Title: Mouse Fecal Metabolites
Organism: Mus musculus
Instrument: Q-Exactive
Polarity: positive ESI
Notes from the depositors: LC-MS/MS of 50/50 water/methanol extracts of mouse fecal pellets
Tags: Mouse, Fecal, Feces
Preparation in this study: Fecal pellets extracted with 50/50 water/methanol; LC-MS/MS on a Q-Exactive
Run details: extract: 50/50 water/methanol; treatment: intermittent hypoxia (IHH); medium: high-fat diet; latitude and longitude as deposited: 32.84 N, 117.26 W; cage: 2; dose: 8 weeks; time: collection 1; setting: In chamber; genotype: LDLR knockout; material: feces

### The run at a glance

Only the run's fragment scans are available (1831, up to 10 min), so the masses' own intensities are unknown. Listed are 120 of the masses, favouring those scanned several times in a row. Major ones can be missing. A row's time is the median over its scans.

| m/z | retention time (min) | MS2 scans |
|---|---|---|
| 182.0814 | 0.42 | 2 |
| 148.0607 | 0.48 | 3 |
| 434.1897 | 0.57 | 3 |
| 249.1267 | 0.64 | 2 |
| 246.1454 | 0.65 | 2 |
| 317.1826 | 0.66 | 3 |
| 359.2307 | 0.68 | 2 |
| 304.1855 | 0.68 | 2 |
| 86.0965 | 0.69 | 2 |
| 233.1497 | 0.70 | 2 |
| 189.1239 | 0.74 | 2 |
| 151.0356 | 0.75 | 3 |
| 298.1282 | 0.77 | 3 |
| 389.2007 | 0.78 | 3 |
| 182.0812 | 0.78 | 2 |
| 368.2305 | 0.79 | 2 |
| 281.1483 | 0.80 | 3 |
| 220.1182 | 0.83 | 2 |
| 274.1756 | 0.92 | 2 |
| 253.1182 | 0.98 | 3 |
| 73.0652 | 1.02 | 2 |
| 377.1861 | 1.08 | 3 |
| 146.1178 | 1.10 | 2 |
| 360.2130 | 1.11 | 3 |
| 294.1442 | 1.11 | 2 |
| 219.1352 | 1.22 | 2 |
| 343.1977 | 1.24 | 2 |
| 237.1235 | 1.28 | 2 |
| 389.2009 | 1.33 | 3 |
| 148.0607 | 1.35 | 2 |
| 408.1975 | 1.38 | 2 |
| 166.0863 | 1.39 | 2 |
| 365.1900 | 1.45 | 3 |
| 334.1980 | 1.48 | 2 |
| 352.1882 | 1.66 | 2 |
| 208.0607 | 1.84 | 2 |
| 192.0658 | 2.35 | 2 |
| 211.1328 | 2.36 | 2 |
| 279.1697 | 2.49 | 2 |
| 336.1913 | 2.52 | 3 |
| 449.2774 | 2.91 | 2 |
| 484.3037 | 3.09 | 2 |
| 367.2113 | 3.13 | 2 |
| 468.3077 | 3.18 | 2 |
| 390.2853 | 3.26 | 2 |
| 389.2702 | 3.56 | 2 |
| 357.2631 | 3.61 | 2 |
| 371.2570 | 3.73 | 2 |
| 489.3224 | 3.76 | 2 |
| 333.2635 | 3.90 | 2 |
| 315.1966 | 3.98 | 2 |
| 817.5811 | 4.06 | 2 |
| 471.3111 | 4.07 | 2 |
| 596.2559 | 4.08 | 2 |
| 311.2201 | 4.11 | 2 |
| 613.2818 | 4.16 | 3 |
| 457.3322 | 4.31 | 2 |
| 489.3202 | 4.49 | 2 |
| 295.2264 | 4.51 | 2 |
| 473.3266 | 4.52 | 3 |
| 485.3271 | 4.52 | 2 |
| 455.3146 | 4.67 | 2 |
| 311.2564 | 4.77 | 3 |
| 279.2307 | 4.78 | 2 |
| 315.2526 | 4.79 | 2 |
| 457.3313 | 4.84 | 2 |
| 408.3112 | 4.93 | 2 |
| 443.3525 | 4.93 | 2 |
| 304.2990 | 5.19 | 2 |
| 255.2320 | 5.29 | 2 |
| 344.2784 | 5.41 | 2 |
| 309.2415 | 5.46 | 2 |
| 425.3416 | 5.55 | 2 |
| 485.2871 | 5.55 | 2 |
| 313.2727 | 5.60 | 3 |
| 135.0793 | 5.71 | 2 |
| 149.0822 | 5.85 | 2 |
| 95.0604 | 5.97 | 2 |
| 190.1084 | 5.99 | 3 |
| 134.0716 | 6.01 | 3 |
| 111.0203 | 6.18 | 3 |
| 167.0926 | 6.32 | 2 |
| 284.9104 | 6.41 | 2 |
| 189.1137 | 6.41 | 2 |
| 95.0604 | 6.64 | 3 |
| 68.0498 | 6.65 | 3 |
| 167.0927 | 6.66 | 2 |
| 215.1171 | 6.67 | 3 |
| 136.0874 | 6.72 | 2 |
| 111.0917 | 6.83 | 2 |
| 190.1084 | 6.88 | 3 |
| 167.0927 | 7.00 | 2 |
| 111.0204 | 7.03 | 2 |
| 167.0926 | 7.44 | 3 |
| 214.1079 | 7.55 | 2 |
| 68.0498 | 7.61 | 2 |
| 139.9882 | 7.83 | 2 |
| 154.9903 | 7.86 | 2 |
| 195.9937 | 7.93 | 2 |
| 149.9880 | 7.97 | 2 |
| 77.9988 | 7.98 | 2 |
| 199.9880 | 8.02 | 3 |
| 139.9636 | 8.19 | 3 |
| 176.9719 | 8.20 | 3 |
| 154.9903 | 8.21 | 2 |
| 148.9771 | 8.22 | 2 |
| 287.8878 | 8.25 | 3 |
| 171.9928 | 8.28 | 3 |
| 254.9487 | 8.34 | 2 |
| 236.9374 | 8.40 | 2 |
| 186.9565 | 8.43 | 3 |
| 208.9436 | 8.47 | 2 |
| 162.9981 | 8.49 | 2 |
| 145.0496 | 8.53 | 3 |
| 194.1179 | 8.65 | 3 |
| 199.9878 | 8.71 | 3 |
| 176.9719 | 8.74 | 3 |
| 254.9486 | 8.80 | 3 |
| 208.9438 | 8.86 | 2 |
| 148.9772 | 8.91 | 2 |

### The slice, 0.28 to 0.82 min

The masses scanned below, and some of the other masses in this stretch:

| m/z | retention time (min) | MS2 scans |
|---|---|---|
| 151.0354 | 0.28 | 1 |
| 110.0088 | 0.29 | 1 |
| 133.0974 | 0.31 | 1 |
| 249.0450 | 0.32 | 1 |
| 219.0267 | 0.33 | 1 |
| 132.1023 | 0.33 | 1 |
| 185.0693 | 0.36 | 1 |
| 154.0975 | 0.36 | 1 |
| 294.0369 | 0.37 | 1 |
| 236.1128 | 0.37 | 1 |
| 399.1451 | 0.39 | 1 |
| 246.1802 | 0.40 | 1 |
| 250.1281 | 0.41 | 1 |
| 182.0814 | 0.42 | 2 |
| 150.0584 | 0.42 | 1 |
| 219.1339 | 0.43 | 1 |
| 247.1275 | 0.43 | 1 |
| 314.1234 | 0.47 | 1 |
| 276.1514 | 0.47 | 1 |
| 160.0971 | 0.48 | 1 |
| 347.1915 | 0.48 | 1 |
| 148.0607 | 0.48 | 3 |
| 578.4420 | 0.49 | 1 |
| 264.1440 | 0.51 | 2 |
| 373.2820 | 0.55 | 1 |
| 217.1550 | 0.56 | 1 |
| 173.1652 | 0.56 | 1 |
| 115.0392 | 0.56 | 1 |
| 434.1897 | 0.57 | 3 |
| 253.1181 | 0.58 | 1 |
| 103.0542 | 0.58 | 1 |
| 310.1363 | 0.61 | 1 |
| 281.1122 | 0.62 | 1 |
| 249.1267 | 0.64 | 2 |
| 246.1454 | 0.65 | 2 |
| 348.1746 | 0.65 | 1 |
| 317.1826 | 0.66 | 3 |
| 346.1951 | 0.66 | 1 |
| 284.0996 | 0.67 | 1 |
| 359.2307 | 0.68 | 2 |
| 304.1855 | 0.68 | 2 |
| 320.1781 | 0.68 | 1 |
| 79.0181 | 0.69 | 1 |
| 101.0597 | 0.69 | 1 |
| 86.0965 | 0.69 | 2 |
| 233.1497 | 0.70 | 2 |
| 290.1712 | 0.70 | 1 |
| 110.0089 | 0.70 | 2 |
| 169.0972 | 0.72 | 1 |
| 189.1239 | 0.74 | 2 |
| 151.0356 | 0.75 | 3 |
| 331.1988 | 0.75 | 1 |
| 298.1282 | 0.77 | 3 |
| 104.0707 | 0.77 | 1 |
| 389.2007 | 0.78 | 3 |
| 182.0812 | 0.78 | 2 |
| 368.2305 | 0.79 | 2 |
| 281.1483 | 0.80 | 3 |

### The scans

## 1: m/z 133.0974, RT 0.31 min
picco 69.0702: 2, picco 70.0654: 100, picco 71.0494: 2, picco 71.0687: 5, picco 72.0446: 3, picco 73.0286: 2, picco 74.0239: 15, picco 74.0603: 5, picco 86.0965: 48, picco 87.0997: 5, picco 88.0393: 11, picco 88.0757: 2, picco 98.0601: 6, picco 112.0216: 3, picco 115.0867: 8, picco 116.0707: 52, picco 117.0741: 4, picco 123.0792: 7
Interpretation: Ion formula C5H13N2O2+; adduct and structure open. (p = 1.00). Likely class: Carboxylic acids and derivatives.
Peaks: 70.0654 = C4H8N+ (CH5NO2 lost); 74.0239 = C2H4NO2+ (C3H9N lost); 74.0603 = C3H8NO+ (C2H5NO lost); 88.0393 = C3H6NO2+ (C2H7N lost); 98.0601 = C5H8NO+ (H2O + NH3 lost); 115.0867 = C5H11N2O+ (H2O lost); 116.0707 = C5H10NO2+ (NH3 lost)

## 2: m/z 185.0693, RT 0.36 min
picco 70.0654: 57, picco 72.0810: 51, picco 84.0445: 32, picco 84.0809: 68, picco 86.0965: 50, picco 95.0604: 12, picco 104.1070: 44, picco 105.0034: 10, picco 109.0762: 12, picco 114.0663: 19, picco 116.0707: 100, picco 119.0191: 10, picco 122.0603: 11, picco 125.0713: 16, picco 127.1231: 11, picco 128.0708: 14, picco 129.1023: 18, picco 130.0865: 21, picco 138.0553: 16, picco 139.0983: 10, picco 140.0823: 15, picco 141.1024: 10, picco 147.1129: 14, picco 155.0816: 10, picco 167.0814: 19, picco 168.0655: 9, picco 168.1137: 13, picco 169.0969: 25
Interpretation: Best ion formula, uncertain: C6H14KN2O2+. (p = 0.76).
Peaks: 70.0654 = C4H8N+ (C2H6KNO2 lost); 72.0810 = C4H10N+ (C2H4KNO2 lost); 84.0445 = C4H6NO+; 84.0809 = C5H10N+ (CH4KNO2 lost); 86.0965 = C5H12N+ (CH2KNO2 lost); 95.0604 = C5H7N2+; 104.1070 = C5H14NO+ (CKNO lost); 109.0762 = C6H9N2+; 116.0707 = C5H10NO2+ (CH4KN lost); 128.0708 = C6H10NO2+; 129.1023 = C6H13N2O+ (HKO lost); 130.0865 = C6H12NO2+ (H2KN lost)

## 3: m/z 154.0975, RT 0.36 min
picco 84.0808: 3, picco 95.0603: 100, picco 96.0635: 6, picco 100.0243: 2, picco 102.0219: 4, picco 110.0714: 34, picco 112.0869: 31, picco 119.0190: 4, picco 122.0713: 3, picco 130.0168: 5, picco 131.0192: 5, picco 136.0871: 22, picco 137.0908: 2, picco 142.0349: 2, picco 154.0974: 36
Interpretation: Ion formula C7H12N3O+; adduct and structure open. (p = 1.00).
Peaks: 95.0603 = C5H7N2+ (C2H5NO lost); 110.0714 = C5H8N3+ (C2H4O lost); 112.0869 = C5H10N3+ (C2H2O lost); 136.0871 = C7H10N3+ (H2O lost); 154.0974 = precursor

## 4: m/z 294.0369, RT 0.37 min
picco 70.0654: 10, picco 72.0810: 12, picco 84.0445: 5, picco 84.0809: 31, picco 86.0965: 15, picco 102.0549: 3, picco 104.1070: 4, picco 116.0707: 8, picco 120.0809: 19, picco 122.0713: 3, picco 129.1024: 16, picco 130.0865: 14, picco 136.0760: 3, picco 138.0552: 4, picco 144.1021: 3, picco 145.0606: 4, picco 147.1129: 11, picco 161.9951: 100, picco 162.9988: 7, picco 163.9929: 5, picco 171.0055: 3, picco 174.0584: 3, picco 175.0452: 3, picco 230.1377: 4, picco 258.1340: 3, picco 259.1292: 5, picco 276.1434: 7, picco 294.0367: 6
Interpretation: Reads as metal adduct ion. (p = 0.52)

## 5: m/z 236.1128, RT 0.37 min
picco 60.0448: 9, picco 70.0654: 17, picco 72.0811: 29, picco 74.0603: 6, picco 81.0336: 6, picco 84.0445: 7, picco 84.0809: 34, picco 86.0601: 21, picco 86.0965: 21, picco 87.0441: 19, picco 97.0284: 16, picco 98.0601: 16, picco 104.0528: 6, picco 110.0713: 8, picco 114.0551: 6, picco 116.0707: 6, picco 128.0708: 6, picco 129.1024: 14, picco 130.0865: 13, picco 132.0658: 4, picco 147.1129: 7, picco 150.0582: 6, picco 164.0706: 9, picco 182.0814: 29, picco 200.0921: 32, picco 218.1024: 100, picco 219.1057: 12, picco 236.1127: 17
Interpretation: Ion C9H18NO6+, likely [M+H]+ of C9H17NO6; structure open. (p = 0.96).
Peaks: 60.0448 = C2H6NO+ (C7H12O5 lost); 70.0654 = C4H8N+ (C5H10O6 lost); 72.0811 = C4H10N+ (C5H8O6 lost); 74.0603 = C3H8NO+ (C6H10O5 lost); 81.0336 = C5H5O+; 84.0445 = C4H6NO+ (C5H12O5 lost); 84.0809 = C5H10N+ (C4H8O6 lost); 86.0601 = C4H8NO+ (C5H10O5 lost); 86.0965 = C5H12N+ (C4H6O6 lost); 87.0441 = C4H7O2+ (C5H11NO4 lost); 97.0284 = C5H5O2+; 98.0601 = C5H8NO+ (C4H10O5 lost); 114.0551 = C5H8NO2+ (C4H10O4 lost); 116.0707 = C5H10NO2+ (C4H8O4 lost); 128.0708 = C6H10NO2+ (C3H8O4 lost); 130.0865 = C6H12NO2+ (C3H6O4 lost); 132.0658 = C5H10NO3+ (C4H8O3 lost); 164.0706 = C9H10NO2+; 182.0814 = C9H12NO3+ (3 H2O lost); 200.0921 = C9H14NO4+ (2 H2O lost); 218.1024 = C9H16NO5+ (H2O lost); 236.1127 = precursor

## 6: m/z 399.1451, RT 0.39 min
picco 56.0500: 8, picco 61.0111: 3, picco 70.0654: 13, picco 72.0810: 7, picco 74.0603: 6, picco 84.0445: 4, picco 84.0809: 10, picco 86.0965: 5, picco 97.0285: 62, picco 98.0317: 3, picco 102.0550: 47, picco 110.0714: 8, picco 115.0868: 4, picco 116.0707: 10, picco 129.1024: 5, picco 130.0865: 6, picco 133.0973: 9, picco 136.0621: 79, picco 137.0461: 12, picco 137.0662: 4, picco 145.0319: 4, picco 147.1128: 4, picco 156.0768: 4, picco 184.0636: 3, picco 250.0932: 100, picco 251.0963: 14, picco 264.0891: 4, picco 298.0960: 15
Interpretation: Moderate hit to S-adenosyl-L-methionine, C[S+](CCC(N)C(=O)[O-])CC1OC(n2cnc3c(N)ncnc32)C(O)C1O; C15H22N6O5S as [M+H]+. The formula is firmer than the structure. Belongs to Nucleosides, nucleotides, and analogues / 5-deoxyribonucleosides.
Peaks: 56.0500 = C3H6N+; 61.0111 = C2H5S+; 74.0603 = C3H8NO+; 84.0445 = C4H6NO+; 97.0285 = C5H5O2+; 102.0550 = C4H8NO2+; 136.0621 = C5H6N5+; 145.0319 = C6H9O2S+; 250.0932 = C10H12N5O3+ (C5H11NO2S lost)

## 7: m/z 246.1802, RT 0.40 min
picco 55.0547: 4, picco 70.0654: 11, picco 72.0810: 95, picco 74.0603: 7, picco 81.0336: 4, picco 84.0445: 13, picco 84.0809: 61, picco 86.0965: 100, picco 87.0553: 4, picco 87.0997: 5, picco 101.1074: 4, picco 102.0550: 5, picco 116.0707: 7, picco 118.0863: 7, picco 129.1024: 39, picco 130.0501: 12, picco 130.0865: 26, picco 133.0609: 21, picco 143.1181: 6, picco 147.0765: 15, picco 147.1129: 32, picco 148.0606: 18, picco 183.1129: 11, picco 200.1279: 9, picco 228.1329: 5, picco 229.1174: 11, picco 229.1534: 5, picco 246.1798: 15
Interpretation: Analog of Lysyl-Isoleucine (CCC(C)C(NC(=O)C(N)CCCCN)C(=O)O); mass difference -14.0157, -CH2. Likely C11H23N3O3, observed as [M+H]+. Reads as one CH2 fewer (demethylated form or lower homolog). The link is tentative.
Peaks: 55.0547 = C4H7+ (C7H17N3O3 lost); 70.0654 = C4H8N+ (C7H16N2O3 lost); 72.0810 = C4H10N+ (C7H14N2O3 lost); 74.0603 = C3H8NO+ (C8H16N2O2 lost); 81.0336 = C5H5O+; 84.0445 = C4H6NO+ (C7H18N2O2 lost); 84.0809 = C5H10N+ (C6H14N2O3 lost); 86.0965 = C5H12N+ (C6H12N2O3 lost); 87.0553 = C3H7N2O+ (C8H17NO2 lost); 101.1074 = C5H13N2+ (C6H11NO3 lost); 102.0550 = C4H8NO2+ (C7H16N2O lost); 116.0707 = C5H10NO2+ (C6H14N2O lost); 118.0863 = C5H12NO2+ (C6H12N2O lost); 129.1024 = C6H13N2O+ (C5H11NO2 lost); 130.0501 = C5H8NO3+ (C6H16N2 lost); 130.0865 = C6H12NO2+ (C5H12N2O lost); 133.0609 = C4H9N2O3+ (C7H15N lost); 143.1181 = C7H15N2O+ (C4H9NO2 lost); 147.0765 = C5H11N2O3+ (C6H13N lost); 147.1129 = C6H15N2O2+ (C5H9NO lost); 229.1534 = C11H21N2O3+ (NH3 lost); 246.1798 = precursor

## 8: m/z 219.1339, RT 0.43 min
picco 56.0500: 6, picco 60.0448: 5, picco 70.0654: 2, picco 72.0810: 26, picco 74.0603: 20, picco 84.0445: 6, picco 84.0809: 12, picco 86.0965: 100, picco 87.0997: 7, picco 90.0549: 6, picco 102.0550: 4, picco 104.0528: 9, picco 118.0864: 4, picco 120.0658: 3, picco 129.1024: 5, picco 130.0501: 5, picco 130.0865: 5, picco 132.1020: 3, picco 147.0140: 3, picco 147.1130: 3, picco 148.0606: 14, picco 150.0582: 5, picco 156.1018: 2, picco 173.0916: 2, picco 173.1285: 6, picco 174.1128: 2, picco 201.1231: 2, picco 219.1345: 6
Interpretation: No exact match. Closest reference: Leu-Glu, CC(C)CC(N)C(=O)NC(CCC(=O)O)C(=O)O ([M+H]+ 261.1445), shifted by -42.0106 (-C2H2O). So [M+H]+ of C9H18N2O4. The scaffold is a hypothesis.
Peaks: 60.0448 = C2H6NO+ (C7H13NO3 lost); 70.0654 = C4H8N+ (C5H11NO4 lost); 72.0810 = C4H10N+ (C5H9NO4 lost); 74.0603 = C3H8NO+ (C6H11NO3 lost); 84.0445 = C4H6NO+ (C5H13NO3 lost); 84.0809 = C5H10N+ (C4H9NO4 lost); 86.0965 = C5H12N+ (C4H7NO4 lost); 102.0550 = C4H8NO2+ (C5H11NO2 lost); 118.0864 = C5H12NO2+ (C4H7NO2 lost); 120.0658 = C4H10NO3+ (C5H9NO lost); 129.1024 = C6H13N2O+ (C3H6O3 lost); 130.0501 = C5H8NO3+ (C4H11NO lost); 130.0865 = C6H12NO2+ (C3H7NO2 lost); 147.1130 = C6H15N2O2+ (C3H4O2 lost); 148.0606 = C5H10NO4+ (C4H9N lost); 173.1285 = C8H17N2O2+ (CH2O2 lost); 201.1231 = C9H17N2O3+ (H2O lost); 219.1345 = precursor

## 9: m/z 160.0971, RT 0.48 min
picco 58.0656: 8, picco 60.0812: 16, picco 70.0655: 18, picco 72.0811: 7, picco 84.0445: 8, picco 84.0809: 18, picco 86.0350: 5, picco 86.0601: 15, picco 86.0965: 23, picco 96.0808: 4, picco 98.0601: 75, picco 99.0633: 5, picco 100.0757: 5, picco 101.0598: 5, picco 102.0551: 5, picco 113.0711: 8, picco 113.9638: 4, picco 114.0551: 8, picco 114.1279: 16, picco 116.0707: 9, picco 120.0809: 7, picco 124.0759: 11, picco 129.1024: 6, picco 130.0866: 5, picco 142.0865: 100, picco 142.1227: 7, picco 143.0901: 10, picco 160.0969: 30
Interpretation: Ion C7H14NO3+, likely [M+H]+ of C7H13NO3; structure open. (p = 0.96). Likely class: Pyrrolidines.
Structure candidates for C7H13NO3 [M+H]+, most likely first: 0.19 1-(2,3-dihydroxypropyl)pyrrolidin-2-one, O=C1CCCN1CC(O)CO (in silico); 0.81 other
Peaks: 58.0656 = C3H8N+ (C4H6O3 lost); 60.0812 = C3H10N+ (C4H4O3 lost); 70.0655 = C4H8N+ (C3H6O3 lost); 72.0811 = C4H10N+ (C3H4O3 lost); 84.0445 = C4H6NO+ (C3H8O2 lost); 84.0809 = C5H10N+ (C2H4O3 lost); 86.0601 = C4H8NO+ (C3H6O2 lost); 86.0965 = C5H12N+ (C2H2O3 lost); 98.0601 = C5H8NO+ (C2H6O2 lost); 100.0757 = C5H10NO+ (C2H4O2 lost); 101.0598 = C5H9O2+ (C2H5NO lost); 102.0551 = C4H8NO2+ (C3H6O lost); 114.0551 = C5H8NO2+ (C2H6O lost); 116.0707 = C5H10NO2+ (C2H4O lost); 124.0759 = C7H10NO+ (2 H2O lost); 130.0866 = C6H12NO2+ (CH2O lost); 142.0865 = C7H12NO2+ (H2O lost); 160.0969 = precursor

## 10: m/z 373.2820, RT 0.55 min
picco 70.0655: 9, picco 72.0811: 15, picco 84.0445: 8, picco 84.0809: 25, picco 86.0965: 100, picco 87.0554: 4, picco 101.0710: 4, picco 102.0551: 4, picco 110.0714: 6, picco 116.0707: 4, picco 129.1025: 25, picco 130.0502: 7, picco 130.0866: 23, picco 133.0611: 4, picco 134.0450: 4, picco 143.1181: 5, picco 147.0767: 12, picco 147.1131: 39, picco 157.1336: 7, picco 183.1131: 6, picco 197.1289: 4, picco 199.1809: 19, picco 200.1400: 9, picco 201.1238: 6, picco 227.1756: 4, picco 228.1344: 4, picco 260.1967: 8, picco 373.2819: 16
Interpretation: Formula C18H36N4O4, ion [M+H]+. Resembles isoleucylisoleucyllysine (CCC(C)C(N)C(=O)NC(C(=O)NC(CCCCN)C(=O)O)C(C)CC) but not peak for peak; possibly an isomer. (Organic Polymers / Polypeptides).
Peaks: 70.0655 = C4H8N+; 72.0811 = C4H10N+; 84.0445 = C4H6NO+; 84.0809 = C5H10N+; 86.0965 = C5H12N+; 102.0551 = C4H8NO2+; 110.0714 = C5H8N3+; 116.0707 = C5H10NO2+; 129.1025 = C6H13N2O+; 130.0502 = C5H8NO3+; 130.0866 = C6H12NO2+; 147.1131 = C6H15N2O2+; 183.1131 = C9H15N2O2+ (C9H22N2O2 lost); 199.1809 = C11H23N2O+ (C7H14N2O3 lost); 227.1756 = C12H23N2O2+ (C6H14N2O2 lost); 260.1967 = C12H26N3O3+ (C6H11NO lost); 373.2819 = precursor

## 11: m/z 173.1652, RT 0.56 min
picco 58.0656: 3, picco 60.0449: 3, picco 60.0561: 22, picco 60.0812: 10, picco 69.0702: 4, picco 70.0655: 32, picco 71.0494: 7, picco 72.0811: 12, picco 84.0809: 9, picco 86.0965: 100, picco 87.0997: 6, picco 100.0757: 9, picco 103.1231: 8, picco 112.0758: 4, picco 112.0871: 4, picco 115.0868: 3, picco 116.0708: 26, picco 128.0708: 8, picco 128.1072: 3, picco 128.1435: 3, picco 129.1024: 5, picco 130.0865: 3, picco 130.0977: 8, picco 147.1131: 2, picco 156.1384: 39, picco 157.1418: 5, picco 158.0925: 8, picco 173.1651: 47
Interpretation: Ion C9H21N2O+, likely [M+H]+ of C9H20N2O; structure open. (p = 0.97). Likely class: Carboximidic acids and derivatives.
Peaks: 60.0812 = C3H10N+ (C6H11NO lost); 69.0702 = C5H9+ (C4H12N2O lost); 70.0655 = C4H8N+ (C5H13NO lost); 71.0494 = C4H7O+ (C5H14N2 lost); 72.0811 = C4H10N+ (C5H11NO lost); 84.0809 = C5H10N+ (C4H11NO lost); 86.0965 = C5H12N+ (C4H9NO lost); 100.0757 = C5H10NO+ (C4H11N lost); 103.1231 = C5H15N2+ (C4H6O lost); 129.1024 = C6H13N2O+ (C3H8 lost); 156.1384 = C9H18NO+ (NH3 lost); 173.1651 = precursor

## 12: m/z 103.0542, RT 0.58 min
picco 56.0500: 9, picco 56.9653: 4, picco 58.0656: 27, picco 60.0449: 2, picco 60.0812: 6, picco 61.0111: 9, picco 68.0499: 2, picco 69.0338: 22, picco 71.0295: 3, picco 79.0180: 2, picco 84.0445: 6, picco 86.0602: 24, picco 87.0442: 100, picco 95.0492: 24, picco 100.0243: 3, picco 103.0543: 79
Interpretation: Ion formula C8H7+; adduct and structure open. A better scan would help confirm this. Some main peaks are unassigned, so the spectrum may be mixed.

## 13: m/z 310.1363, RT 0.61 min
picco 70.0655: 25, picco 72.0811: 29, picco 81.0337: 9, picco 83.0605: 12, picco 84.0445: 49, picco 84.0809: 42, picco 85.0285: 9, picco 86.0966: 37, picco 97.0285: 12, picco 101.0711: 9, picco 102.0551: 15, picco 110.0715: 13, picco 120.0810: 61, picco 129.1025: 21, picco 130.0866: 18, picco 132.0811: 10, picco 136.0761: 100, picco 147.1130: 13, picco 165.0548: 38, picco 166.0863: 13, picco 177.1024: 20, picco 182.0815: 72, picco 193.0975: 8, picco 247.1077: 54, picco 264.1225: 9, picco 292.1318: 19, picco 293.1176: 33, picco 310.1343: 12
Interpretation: [M+H]+ of C14H19N3O5; a weak lead is Gln-Tyr, NC(=O)CCC(N)C(=O)NC(Cc1ccc(O)cc1)C(=O)O or something close to it. (p = 0.66). Likely class: Carboxylic acids and derivatives.
Peaks: 70.0655 = C4H8N+; 72.0811 = C4H10N+; 81.0337 = C5H5O+; 83.0605 = C4H7N2+; 84.0445 = C4H6NO+; 84.0809 = C5H10N+; 85.0285 = C4H5O2+; 86.0966 = C5H12N+; 97.0285 = C5H5O2+; 101.0711 = C4H9N2O+; 102.0551 = C4H8NO2+; 110.0715 = C5H8N3+; 120.0810 = C8H10N+ (C6H10N2O5 lost); 129.1025 = C6H13N2O+ (C8H7NO4 lost); 130.0866 = C6H12NO2+ (C8H8N2O3 lost); 132.0811 = C9H10N+ (C5H10N2O5 lost); 136.0761 = C8H10NO+ (C6H10N2O4 lost); 147.1130 = C6H15N2O2+ (C8H5NO3 lost); 165.0548 = C9H9O3+ (C5H11N3O2 lost); 166.0863 = C9H12NO2+ (C5H8N2O3 lost); 177.1024 = C10H13N2O+ (C4H7NO4 lost); 182.0815 = C9H12NO3+ (C5H8N2O2 lost); 193.0975 = C10H13N2O2+ (C4H7NO3 lost); 247.1077 = C13H15N2O3+ (CH5NO2 lost); 292.1318 = C14H18N3O4+ (H2O lost)

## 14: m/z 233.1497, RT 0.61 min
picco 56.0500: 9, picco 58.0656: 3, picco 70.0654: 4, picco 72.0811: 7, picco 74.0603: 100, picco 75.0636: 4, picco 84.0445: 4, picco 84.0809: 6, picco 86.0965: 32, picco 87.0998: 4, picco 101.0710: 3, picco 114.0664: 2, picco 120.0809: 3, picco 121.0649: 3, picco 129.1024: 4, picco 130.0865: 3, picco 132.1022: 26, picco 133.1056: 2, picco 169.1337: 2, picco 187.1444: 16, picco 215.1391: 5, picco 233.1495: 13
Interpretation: Ion C10H21N2O4+, likely [M+H]+ of C10H20N2O4; structure open. (p = 0.97). Likely class: Carboxylic acids and derivatives.
Peaks: 56.0500 = C3H6N+ (C7H15NO4 lost); 72.0811 = C4H10N+ (C6H11NO4 lost); 74.0603 = C3H8NO+ (C7H13NO3 lost); 84.0809 = C5H10N+ (C5H11NO4 lost); 86.0965 = C5H12N+ (C5H9NO4 lost); 132.1022 = C6H14NO2+ (C4H7NO2 lost); 187.1444 = C9H19N2O2+ (CH2O2 lost); 215.1391 = C10H19N2O3+ (H2O lost); 233.1495 = precursor

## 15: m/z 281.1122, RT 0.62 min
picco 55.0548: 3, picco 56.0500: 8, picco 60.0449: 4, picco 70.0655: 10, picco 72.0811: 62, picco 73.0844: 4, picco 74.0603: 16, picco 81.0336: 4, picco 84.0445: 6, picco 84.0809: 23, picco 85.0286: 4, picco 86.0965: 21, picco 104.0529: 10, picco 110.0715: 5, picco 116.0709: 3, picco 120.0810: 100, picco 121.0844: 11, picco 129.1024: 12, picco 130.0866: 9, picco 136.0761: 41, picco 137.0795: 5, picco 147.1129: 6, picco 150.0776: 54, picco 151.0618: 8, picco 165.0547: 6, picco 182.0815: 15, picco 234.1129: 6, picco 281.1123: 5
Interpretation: [M+H]+ of C13H16N2O5; a weak lead is H-phe-asp-oh, NC(Cc1ccccc1)C(=O)NC(CC(=O)O)C(=O)O or something close to it. (p = 0.68). Likely class: Carboxylic acids and derivatives.
Peaks: 56.0500 = C3H6N+; 70.0655 = C4H8N+; 72.0811 = C4H10N+; 74.0603 = C3H8NO+; 84.0445 = C4H6NO+ (C9H11NO4 lost); 84.0809 = C5H10N+ (C8H7NO5 lost); 86.0965 = C5H12N+ (C8H5NO5 lost); 120.0810 = C8H10N+ (C5H7NO5 lost); 129.1024 = C6H13N2O+ (C7H4O4 lost); 130.0866 = C6H12NO2+ (C7H5NO3 lost); 136.0761 = C8H10NO+ (C5H7NO4 lost); 165.0547 = C9H9O3+ (C4H8N2O2 lost); 182.0815 = C9H12NO3+ (C4H5NO2 lost); 281.1123 = precursor

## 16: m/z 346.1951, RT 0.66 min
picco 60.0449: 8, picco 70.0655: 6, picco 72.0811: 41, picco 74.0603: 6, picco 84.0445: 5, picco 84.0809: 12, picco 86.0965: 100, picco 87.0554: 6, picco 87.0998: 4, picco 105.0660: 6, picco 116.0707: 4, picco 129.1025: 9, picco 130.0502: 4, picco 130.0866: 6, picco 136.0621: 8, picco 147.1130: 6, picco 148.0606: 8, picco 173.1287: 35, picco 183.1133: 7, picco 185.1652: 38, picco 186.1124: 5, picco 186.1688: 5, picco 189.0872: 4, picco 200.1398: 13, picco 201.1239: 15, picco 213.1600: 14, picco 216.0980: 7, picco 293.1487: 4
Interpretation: Ion C15H28N3O6+, likely [M+H]+ of C15H27N3O6; structure open. (p = 0.95). Likely class: Polypeptides.
Structure candidates for C15H27N3O6 [M+H]+, most likely first: 0.11 Val-Leu-Asp, CC(C)CC(NC(=O)C(N)C(C)C)C(=O)NC(CC(=O)O)C(=O)O; 0.05 Val-Ile-Asp, CCC(C)C(NC(=O)C(N)C(C)C)C(=O)NC(CC(=O)O)C(=O)O; 0.03 Leu-Val-Asp, CC(C)CC(N)C(=O)NC(C(=O)NC(CC(=O)O)C(=O)O)C(C)C; 0.81 other
Peaks: 60.0449 = C2H6NO+; 70.0655 = C4H8N+; 72.0811 = C4H10N+; 74.0603 = C3H8NO+; 84.0445 = C4H6NO+; 84.0809 = C5H10N+; 86.0965 = C5H12N+; 87.0554 = C3H7N2O+; 105.0660 = C3H9N2O2+; 116.0707 = C5H10NO2+; 129.1025 = C6H13N2O+; 130.0502 = C5H8NO3+; 130.0866 = C6H12NO2+; 147.1130 = C6H15N2O2+ (C9H13NO4 lost); 148.0606 = C5H10NO4+ (C10H18N2O2 lost); 173.1287 = C8H17N2O2+ (C7H11NO4 lost); 183.1133 = C9H15N2O2+ (C6H13NO4 lost); 185.1652 = C10H21N2O+ (C5H7NO5 lost); 186.1124 = C9H16NO3+ (C6H12N2O3 lost); 189.0872 = C7H13N2O4+ (C8H15NO2 lost); 200.1398 = C9H18N3O2+ (C6H10O4 lost); 201.1239 = C9H17N2O3+ (C6H11NO3 lost); 213.1600 = C11H21N2O2+ (C4H7NO4 lost); 216.0980 = C8H14N3O4+ (C7H14O2 lost); 293.1487 = C15H21N2O4+ (2 H2O + NH3 lost)

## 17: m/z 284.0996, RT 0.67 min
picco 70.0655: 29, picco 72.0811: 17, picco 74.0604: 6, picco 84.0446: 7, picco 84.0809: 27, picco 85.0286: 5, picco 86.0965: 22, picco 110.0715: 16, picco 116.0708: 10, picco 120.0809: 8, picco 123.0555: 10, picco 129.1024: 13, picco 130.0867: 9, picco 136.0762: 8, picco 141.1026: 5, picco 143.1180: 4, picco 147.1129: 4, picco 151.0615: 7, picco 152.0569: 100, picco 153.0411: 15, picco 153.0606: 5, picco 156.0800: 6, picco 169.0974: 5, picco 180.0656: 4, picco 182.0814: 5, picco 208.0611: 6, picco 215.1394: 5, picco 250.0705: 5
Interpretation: Best ion formula, uncertain: C10H14N5O5+. (p = 0.84).
Structure candidates for C10H13N5O5 [M+H]+, most likely first: 0.10 Guanosine, Nc1nc2c(ncn2C2OC(CO)C(O)C2O)c(=O)[nH]1; 0.90 other
Peaks: 70.0655 = C4H8N+; 72.0811 = C4H10N+; 74.0604 = C3H8NO+; 84.0446 = C4H6NO+; 84.0809 = C5H10N+; 85.0286 = C4H5O2+ (C6H9N5O3 lost); 110.0715 = C5H8N3+ (C5H6N2O5 lost); 116.0708 = C5H10NO2+ (C5H4N4O3 lost); 120.0809 = C8H10N+ (C2H4N4O5 lost); 123.0555 = C6H7N2O+ (C4H7N3O4 lost); 130.0867 = C6H12NO2+ (C4H2N4O3 lost); 136.0762 = C8H10NO+ (C2H4N4O4 lost); 141.1026 = C7H13N2O+ (C3HN3O4 lost); 152.0569 = C5H6N5O+ (C5H8O4 lost); 153.0411 = C5H5N4O2+ (C5H9NO3 lost); 169.0974 = C8H13N2O2+ (C2HN3O3 lost)

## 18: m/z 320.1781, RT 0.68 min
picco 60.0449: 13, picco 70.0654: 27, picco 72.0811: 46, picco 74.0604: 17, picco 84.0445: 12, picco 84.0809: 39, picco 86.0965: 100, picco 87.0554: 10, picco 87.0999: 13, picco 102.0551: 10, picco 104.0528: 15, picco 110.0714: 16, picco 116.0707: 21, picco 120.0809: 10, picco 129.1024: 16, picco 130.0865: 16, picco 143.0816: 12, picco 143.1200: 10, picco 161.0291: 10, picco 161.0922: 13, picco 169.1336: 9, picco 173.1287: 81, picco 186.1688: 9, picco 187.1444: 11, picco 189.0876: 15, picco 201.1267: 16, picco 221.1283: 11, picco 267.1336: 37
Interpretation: Low-mass fragments fit 120.0809 C8H10N+, 116.0707 C5H10NO2+, 102.0551 C4H8NO2+, 87.0554 C3H7N2O+, 86.0965 C5H12N+, 84.0809 C5H10N+, 84.0445 C4H6NO+, 74.0604 C3H8NO+, 72.0811 C4H10N+, 70.0654 C4H8N+, 60.0449 C2H6NO+. Often a marker: 86.0965 (leucine or isoleucine immonium), 84.0809 (lysine or pipecolate immonium), 70.0654 (proline immonium); isomers are possible.

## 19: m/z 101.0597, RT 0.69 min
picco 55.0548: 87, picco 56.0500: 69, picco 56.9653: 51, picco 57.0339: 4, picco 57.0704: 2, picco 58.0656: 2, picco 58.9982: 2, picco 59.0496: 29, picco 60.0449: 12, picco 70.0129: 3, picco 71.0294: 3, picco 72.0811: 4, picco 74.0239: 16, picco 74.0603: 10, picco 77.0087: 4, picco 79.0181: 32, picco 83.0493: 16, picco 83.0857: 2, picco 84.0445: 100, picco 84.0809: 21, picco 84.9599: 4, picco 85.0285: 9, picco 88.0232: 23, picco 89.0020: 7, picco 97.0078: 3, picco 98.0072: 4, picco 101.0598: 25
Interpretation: Precursor loses H2O to 83.0493, C2H2O to 59.0496, CH2O2 to 55.0548. Low-mass fragments fit 85.0285 C4H5O2+, 60.0449 C2H6NO+, 59.0496 C3H7O+, 56.0500 C3H6N+, 55.0548 C4H7+.

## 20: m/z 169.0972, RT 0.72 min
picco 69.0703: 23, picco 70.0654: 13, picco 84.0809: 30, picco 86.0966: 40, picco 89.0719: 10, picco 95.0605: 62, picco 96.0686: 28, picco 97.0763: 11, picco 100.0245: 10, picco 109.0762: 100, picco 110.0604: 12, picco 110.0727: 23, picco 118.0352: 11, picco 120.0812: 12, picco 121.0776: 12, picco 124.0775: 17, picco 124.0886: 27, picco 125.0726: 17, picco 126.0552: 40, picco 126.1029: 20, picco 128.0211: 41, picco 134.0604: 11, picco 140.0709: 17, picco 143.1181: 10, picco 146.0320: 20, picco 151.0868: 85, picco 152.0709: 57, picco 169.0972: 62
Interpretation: Ion formula C8H13N2O2+; adduct and structure open. (p = 0.99).
Peaks: 69.0703 = C5H9+ (C3H4N2O2 lost); 70.0654 = C4H8N+ (C4H5NO2 lost); 84.0809 = C5H10N+ (C3H3NO2 lost); 86.0966 = C5H12N+ (C3HNO2 lost); 89.0719 = C3H9N2O+ (C5H4O lost); 95.0605 = C5H7N2+ (C3H6O2 lost); 97.0763 = C5H9N2+ (C3H4O2 lost); 109.0762 = C6H9N2+ (C2H4O2 lost); 110.0604 = C6H8NO+ (C2H5NO lost); 126.0552 = C6H8NO2+ (C2H5N lost); 134.0604 = C8H8NO+ (H2O + NH3 lost); 140.0709 = C7H10NO2+ (CH3N lost); 151.0868 = C8H11N2O+ (H2O lost); 152.0709 = C8H10NO2+ (NH3 lost); 169.0972 = precursor

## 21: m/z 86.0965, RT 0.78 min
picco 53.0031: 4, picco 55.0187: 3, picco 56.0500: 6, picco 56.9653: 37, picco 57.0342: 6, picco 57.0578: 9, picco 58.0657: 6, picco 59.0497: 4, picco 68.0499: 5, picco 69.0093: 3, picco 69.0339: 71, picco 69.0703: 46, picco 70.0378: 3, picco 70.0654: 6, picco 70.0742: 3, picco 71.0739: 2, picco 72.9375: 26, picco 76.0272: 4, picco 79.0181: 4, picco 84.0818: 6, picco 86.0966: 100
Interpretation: Ion formula C5H12N+; adduct and structure open. May be an in-source fragment.

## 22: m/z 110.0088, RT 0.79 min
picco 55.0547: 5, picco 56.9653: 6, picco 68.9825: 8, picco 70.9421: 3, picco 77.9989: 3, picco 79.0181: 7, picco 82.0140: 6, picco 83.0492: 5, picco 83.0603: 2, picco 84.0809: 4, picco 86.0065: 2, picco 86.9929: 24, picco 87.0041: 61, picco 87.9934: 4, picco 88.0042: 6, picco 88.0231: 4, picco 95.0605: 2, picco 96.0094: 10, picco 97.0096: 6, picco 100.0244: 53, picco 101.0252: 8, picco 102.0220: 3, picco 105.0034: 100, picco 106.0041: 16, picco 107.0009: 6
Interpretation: Likely magnesium adduct ion: MgC3H4NO2+. (p = 0.96)

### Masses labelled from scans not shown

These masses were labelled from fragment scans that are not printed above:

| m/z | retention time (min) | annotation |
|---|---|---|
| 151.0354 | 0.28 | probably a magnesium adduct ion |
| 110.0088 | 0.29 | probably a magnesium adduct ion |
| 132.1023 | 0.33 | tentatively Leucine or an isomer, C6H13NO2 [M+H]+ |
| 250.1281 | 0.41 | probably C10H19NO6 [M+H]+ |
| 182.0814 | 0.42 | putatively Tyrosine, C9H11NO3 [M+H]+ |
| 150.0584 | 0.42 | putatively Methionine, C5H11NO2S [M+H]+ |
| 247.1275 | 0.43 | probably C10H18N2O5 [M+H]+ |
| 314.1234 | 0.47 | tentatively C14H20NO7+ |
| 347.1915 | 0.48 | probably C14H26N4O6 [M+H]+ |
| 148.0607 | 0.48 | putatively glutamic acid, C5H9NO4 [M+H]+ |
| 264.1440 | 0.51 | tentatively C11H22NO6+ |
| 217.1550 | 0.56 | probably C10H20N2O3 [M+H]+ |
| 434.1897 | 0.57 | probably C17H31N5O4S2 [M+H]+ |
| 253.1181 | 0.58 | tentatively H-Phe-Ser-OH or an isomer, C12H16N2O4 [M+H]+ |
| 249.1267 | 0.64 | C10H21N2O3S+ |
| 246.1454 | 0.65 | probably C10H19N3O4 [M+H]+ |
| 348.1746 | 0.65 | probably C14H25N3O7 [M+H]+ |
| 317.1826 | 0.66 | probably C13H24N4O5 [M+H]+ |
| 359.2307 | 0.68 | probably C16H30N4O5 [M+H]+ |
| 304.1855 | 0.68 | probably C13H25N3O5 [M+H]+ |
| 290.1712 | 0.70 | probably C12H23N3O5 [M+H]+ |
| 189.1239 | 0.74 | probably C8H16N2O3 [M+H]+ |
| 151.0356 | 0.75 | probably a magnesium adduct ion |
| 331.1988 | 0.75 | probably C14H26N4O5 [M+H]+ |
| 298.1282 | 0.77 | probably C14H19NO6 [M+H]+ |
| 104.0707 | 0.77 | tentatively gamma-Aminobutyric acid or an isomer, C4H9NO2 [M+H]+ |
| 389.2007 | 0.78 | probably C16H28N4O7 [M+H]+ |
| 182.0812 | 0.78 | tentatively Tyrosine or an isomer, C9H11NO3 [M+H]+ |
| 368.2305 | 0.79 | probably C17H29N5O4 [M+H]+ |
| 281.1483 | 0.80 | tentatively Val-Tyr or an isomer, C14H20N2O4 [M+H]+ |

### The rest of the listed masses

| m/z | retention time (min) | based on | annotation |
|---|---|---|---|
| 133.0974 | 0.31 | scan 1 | C5H13N2O2+ |
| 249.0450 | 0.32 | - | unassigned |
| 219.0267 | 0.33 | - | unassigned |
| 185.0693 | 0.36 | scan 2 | tentatively C6H14KN2O2+ |
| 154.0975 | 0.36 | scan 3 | C7H12N3O+ |
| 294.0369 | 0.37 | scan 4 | probably a metal adduct ion |
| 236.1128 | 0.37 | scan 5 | probably C9H17NO6 [M+H]+ |
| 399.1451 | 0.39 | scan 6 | tentatively S-adenosyl-L-methionine or an isomer, C15H22N6O5S [M+H]+ |
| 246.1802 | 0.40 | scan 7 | probably C11H23N3O3 [M+H]+ |
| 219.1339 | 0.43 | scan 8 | probably C9H18N2O4 [M+H]+ |
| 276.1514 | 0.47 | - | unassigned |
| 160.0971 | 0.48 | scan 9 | probably C7H13NO3 [M+H]+ |
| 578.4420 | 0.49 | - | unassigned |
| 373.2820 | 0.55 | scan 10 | tentatively isoleucylisoleucyllysine or an isomer, C18H36N4O4 [M+H]+ |
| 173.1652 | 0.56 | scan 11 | probably C9H20N2O [M+H]+ |
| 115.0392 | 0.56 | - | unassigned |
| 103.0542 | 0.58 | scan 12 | probably C8H7+ (the spectrum may be mixed) |
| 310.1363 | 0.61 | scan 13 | tentatively Gln-Tyr or an isomer, C14H19N3O5 [M+H]+ |
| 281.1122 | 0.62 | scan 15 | tentatively H-phe-asp-oh or an isomer, C13H16N2O5 [M+H]+ |
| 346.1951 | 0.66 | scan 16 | probably C15H27N3O6 [M+H]+ |
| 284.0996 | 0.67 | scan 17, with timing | tentatively C10H14N5O5+, though it may just be [M+K]+ of the molecule that gives 246.1454 (C10H19N3O4) |
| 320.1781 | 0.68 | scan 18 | unassigned |
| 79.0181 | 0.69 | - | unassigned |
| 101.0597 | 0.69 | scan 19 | unassigned |
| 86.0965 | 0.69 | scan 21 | probably C5H12N+ |
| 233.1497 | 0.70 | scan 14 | probably C10H20N2O4 [M+H]+ |
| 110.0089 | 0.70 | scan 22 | probably a magnesium adduct ion |
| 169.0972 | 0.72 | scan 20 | C8H13N2O2+ |